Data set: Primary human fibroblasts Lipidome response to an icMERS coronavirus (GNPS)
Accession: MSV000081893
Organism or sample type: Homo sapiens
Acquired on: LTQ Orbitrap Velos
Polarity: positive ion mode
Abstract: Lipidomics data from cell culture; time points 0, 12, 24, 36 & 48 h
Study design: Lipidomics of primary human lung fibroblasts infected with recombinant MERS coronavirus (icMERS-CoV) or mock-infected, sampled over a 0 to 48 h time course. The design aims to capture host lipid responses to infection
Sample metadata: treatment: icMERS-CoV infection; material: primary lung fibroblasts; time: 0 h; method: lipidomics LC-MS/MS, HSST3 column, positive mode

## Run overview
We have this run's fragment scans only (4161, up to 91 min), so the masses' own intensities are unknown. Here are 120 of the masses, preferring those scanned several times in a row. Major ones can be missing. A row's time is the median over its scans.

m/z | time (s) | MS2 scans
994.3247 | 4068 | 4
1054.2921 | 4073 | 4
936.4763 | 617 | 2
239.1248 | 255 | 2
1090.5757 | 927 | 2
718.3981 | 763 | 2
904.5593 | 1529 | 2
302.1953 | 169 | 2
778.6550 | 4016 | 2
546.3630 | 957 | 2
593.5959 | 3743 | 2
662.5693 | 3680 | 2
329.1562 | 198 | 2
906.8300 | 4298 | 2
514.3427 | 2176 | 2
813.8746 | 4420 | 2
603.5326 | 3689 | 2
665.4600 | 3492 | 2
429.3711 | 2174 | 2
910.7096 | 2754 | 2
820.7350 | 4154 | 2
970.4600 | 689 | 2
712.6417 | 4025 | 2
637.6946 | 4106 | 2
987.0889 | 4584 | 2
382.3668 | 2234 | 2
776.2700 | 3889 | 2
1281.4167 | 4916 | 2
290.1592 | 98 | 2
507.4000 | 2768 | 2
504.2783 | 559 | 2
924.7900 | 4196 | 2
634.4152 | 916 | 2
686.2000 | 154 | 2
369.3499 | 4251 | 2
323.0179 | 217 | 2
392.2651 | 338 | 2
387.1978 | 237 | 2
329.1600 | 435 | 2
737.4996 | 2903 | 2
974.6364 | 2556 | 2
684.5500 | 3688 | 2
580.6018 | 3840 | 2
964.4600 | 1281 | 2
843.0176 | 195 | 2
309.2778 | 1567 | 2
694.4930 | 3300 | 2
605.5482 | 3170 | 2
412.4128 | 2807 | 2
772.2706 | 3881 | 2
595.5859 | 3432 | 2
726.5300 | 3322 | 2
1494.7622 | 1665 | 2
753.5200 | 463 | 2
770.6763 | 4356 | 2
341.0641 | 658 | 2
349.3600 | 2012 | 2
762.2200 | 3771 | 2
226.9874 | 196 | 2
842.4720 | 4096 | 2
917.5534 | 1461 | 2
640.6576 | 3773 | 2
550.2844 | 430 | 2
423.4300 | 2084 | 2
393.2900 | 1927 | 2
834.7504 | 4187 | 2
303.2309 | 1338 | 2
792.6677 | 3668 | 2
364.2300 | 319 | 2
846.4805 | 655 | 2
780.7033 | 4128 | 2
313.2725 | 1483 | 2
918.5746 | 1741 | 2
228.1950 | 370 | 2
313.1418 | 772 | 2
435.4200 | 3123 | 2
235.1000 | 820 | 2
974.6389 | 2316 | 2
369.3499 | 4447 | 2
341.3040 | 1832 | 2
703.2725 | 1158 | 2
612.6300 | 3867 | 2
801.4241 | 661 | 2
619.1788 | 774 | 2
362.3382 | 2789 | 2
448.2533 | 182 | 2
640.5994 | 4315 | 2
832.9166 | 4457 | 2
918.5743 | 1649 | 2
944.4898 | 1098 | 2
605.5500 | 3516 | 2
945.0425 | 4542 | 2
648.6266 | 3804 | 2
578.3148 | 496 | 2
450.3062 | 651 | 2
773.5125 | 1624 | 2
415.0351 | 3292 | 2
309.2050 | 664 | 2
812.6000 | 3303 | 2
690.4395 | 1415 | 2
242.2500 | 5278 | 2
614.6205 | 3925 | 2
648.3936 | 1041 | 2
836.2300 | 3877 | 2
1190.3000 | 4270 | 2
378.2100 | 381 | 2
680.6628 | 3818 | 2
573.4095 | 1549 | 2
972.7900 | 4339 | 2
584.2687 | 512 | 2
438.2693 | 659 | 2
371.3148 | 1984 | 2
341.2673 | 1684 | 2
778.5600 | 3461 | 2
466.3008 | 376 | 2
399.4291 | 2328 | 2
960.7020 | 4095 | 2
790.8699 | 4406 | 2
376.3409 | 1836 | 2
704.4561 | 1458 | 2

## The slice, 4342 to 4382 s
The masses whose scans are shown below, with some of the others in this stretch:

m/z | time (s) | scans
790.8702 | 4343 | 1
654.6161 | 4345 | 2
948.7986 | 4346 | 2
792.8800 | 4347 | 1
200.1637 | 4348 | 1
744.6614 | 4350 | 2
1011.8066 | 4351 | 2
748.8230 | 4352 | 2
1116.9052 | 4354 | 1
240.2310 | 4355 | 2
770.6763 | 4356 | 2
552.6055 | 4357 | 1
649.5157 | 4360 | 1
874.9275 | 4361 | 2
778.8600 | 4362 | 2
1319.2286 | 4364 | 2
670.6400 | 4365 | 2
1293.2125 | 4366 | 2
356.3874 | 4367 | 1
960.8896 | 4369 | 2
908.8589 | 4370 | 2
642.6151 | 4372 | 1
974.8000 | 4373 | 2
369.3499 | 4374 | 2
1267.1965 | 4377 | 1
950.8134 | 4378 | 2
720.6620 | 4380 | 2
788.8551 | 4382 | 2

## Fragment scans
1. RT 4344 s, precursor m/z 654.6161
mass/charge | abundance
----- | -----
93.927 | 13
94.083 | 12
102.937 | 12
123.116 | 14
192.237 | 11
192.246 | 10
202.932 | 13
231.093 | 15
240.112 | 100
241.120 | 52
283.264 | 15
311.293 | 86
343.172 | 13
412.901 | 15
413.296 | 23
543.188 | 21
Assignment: Ion formula probably C44H80NO2+. A better scan would help confirm this.

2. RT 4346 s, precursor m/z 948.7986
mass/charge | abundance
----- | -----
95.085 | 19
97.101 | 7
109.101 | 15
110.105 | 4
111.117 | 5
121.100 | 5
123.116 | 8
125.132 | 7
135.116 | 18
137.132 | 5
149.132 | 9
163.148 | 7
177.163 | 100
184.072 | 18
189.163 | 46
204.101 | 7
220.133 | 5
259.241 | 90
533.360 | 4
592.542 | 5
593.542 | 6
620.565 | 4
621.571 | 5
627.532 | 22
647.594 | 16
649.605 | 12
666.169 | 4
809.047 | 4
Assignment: Ion formula probably C61H106NO6+. Estimated probability 0.86.
Peaks:
- 95.085 = C7H11+
- 97.101 = C7H13+
- 109.101 = C8H13+
- 111.117 = C8H15+
- 121.100 = C9H13+
- 123.116 = C9H15+
- 125.132 = C9H17+
- 135.116 = C10H15+
- 137.132 = C10H17+
- 149.132 = C11H17+
- 163.148 = C12H19+
- 177.163 = C13H21+
- 189.163 = C14H21+
- 204.101 = C12H14NO2+
- 220.133 = C13H18NO2+
- 259.241 = C19H31+
- 592.542 = C41H70NO+
- 627.532 = C41H71O4+
- 647.594 = C42H79O4+

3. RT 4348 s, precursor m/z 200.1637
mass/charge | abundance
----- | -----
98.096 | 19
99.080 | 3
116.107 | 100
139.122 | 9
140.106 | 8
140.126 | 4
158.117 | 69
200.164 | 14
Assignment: Likely formula C11H21NO2 ([M+H]+, ion C11H22NO2+). Estimated probability 0.74.
Peaks:
- 98.096 = C6H12N+
- 116.107 = C6H14NO+ (C5H8O lost)
- 140.106 = C8H14NO+ (C3H8O lost)
- 158.117 = C8H16NO2+ (C3H6 lost)
- 200.164 = C11H22NO2+ precursor

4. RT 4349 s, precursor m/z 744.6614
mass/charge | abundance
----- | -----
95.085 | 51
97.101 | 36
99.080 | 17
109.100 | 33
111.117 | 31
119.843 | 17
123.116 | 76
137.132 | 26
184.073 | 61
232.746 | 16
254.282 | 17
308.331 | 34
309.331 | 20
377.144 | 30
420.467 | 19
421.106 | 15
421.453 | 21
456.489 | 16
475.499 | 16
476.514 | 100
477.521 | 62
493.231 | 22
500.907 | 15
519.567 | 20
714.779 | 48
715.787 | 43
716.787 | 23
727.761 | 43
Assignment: Fragments with one fitting formula: 137.132 C10H17+, 123.116 C9H15+, 111.117 C8H15+, 109.100 C8H13+, 97.101 C7H13+, 95.085 C7H11+.

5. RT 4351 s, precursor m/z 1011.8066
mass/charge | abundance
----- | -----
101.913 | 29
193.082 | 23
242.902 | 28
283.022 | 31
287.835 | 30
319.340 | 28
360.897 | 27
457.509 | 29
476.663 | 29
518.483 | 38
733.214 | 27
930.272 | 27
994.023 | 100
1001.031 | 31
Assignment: Ion formula probably C65H107N2O6+. This ion alone may not settle the call.

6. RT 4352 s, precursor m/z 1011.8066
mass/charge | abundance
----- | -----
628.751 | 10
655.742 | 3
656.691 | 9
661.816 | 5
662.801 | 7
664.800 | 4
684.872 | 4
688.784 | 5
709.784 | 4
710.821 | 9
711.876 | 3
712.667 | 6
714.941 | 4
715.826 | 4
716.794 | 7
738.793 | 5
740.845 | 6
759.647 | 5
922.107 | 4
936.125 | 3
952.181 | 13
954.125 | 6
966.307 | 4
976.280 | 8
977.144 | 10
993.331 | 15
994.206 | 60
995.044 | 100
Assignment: Ion formula probably C65H107N2O6+. This ion alone may not settle the call.

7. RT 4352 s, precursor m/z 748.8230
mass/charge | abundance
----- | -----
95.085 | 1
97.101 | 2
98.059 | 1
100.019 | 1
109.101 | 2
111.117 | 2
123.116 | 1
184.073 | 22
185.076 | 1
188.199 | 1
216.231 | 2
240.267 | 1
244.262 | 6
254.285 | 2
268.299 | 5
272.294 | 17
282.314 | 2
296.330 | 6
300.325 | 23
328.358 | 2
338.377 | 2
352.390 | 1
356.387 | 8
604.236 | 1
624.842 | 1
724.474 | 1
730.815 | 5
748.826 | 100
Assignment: Mass differences fit H2O to 730.815. Fragments with one fitting formula: 111.117 C8H15+, 109.101 C8H13+, 97.101 C7H13+.

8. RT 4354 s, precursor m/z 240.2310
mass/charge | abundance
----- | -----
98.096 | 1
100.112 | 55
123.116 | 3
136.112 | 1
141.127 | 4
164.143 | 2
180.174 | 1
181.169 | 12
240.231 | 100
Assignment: Likely formula C15H29NO ([M+H]+, ion C15H30NO+). Estimated probability 0.76.
Peaks:
- 100.112 = C6H14N+
- 123.116 = C9H15+
- 141.127 = C9H17O+ (C6H13N lost)
- 240.231 = C15H30NO+ precursor

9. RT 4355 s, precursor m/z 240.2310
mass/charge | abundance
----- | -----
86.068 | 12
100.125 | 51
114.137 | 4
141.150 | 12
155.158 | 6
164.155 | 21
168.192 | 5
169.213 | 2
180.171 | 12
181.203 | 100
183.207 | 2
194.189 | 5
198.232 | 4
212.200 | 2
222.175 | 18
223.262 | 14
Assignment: Ion formula C15H30NO+; adduct and structure open. A better scan would help confirm this. Some main peaks are unassigned, so the spectrum may be mixed.

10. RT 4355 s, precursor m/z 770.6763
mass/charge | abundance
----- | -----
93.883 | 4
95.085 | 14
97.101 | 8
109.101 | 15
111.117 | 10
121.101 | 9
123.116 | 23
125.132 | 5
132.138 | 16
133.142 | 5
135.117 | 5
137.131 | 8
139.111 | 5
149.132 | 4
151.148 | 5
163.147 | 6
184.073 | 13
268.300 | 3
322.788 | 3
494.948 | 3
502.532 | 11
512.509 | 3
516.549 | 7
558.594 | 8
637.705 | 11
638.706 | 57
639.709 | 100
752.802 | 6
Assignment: Fragments with one fitting formula: 163.147 C12H19+, 151.148 C11H19+, 137.131 C10H17+, 132.138 C7H18NO+, 123.116 C9H15+, 121.101 C9H13+, 111.117 C8H15+, 109.101 C8H13+, 97.101 C7H13+, 95.085 C7H11+.

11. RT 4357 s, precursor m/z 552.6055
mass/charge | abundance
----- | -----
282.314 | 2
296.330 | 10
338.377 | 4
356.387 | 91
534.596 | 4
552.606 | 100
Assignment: Ion formula C37H78NO+; adduct and structure open. Estimated probability 1.00.
Peaks:
- 296.330 = C20H42N+
- 356.387 = C23H50NO+
- 552.606 = C37H78NO+ precursor

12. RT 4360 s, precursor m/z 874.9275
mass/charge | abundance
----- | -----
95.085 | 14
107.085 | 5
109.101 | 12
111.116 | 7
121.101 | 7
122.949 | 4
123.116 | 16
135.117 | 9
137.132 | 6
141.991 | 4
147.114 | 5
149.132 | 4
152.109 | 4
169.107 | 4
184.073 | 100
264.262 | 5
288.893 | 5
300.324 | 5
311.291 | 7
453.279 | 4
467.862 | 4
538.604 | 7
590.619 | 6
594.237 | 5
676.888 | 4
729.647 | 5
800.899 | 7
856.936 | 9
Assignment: Fragments with one fitting formula: 137.132 C10H17+, 135.117 C10H15+, 123.116 C9H15+, 121.101 C9H13+, 111.116 C8H15+, 109.101 C8H13+, 107.085 C8H11+, 95.085 C7H11+.

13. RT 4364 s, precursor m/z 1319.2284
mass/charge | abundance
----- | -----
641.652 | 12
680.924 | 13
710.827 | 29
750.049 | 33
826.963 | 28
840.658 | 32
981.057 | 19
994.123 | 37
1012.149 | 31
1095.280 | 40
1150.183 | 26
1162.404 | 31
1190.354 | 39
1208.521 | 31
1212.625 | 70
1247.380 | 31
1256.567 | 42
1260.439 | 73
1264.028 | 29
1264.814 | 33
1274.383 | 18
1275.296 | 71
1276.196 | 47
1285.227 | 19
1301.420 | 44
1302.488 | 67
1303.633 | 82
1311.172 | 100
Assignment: Ion formula probably C90H160NO4+. This ion alone may not settle the call. Some main peaks are unassigned, so the spectrum may be mixed.

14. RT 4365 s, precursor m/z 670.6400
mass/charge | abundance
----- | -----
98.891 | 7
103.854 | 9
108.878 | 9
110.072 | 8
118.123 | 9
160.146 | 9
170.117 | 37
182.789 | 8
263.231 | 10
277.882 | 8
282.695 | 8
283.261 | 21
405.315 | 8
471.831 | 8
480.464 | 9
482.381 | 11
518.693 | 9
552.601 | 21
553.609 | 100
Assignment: Reads as inorganic or metal-containing ion. Estimated probability 0.80.

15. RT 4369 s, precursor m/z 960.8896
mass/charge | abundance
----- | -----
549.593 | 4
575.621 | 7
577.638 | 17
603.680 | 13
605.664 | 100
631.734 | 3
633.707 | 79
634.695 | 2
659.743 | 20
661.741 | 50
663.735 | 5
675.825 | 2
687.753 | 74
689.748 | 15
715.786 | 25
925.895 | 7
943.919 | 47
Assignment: Ion formula C61H118NO6+; adduct and structure open. A better scan would help confirm this.

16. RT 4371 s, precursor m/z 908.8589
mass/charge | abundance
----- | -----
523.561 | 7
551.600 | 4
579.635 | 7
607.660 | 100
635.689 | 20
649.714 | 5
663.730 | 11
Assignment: Ion formula C57H114NO6+; adduct and structure open. Estimated probability 0.93.

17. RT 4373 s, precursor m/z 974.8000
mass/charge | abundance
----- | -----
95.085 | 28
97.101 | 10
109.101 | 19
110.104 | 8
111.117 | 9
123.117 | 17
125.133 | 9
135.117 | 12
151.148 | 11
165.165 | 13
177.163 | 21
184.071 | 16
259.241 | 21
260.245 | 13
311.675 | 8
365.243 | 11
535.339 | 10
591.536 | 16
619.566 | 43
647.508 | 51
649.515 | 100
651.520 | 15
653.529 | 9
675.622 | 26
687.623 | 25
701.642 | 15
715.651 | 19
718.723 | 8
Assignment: Fragments with one fitting formula: 151.148 C11H19+, 135.117 C10H15+, 125.133 C9H17+, 123.117 C9H15+, 111.117 C8H15+, 109.101 C8H13+, 97.101 C7H13+, 95.085 C7H11+.

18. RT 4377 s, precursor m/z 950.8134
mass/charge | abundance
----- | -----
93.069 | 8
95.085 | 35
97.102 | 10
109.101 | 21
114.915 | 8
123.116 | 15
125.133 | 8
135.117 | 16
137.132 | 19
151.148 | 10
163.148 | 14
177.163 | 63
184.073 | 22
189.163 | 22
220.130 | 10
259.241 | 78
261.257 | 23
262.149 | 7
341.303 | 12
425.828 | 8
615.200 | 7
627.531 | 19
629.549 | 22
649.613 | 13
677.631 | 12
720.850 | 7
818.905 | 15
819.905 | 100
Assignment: Ion formula probably C61H108NO6+. Estimated probability 0.73.
Peaks:
- 93.069 = C7H9+
- 95.085 = C7H11+
- 97.102 = C7H13+
- 109.101 = C8H13+
- 123.116 = C9H15+
- 125.133 = C9H17+
- 135.117 = C10H15+
- 137.132 = C10H17+
- 151.148 = C11H19+
- 163.148 = C12H19+
- 177.163 = C13H21+
- 189.163 = C14H21+
- 259.241 = C19H31+
- 261.257 = C19H33+
- 341.303 = C21H41O3+
- 627.531 = C41H71O4+
- 629.549 = C41H73O4+
- 649.613 = C42H81O4+

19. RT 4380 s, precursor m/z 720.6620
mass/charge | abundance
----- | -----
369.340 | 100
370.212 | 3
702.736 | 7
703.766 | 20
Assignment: Ion formula probably C49H86NO2+. A better scan would help confirm this. Estimated probability 0.71.
Peaks:
- 369.340 = C26H43N+•

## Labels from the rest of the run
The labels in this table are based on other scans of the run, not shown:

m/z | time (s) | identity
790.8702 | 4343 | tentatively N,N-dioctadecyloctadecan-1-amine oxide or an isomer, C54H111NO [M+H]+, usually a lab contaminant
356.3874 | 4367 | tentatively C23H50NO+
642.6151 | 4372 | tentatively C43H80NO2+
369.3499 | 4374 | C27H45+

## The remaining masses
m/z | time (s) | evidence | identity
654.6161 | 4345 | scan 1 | tentatively C44H80NO2+
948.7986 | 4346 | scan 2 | tentatively C61H106NO6+
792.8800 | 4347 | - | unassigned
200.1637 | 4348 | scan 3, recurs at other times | probably C11H21NO2 [M+H]+ (perhaps background, or a peak's tail)
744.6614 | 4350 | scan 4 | unassigned
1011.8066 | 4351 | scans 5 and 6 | tentatively C65H107N2O6+
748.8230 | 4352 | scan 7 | unassigned
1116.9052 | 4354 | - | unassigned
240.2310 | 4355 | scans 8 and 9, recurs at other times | probably C15H29NO [M+H]+ (perhaps background, or a peak's tail)
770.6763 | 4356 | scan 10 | unassigned
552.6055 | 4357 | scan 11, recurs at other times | C37H78NO+ (perhaps background, or a peak's tail)
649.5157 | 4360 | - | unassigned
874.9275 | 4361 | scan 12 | unassigned
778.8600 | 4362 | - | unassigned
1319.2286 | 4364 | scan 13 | tentatively C90H160NO4+ (the spectrum may be mixed)
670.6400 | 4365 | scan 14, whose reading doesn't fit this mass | unassigned
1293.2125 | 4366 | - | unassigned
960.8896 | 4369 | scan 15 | probably C61H118NO6+
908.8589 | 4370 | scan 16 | C57H114NO6+
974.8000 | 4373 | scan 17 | unassigned
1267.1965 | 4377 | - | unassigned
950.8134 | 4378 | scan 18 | tentatively C61H108NO6+
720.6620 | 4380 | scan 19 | tentatively C49H86NO2+
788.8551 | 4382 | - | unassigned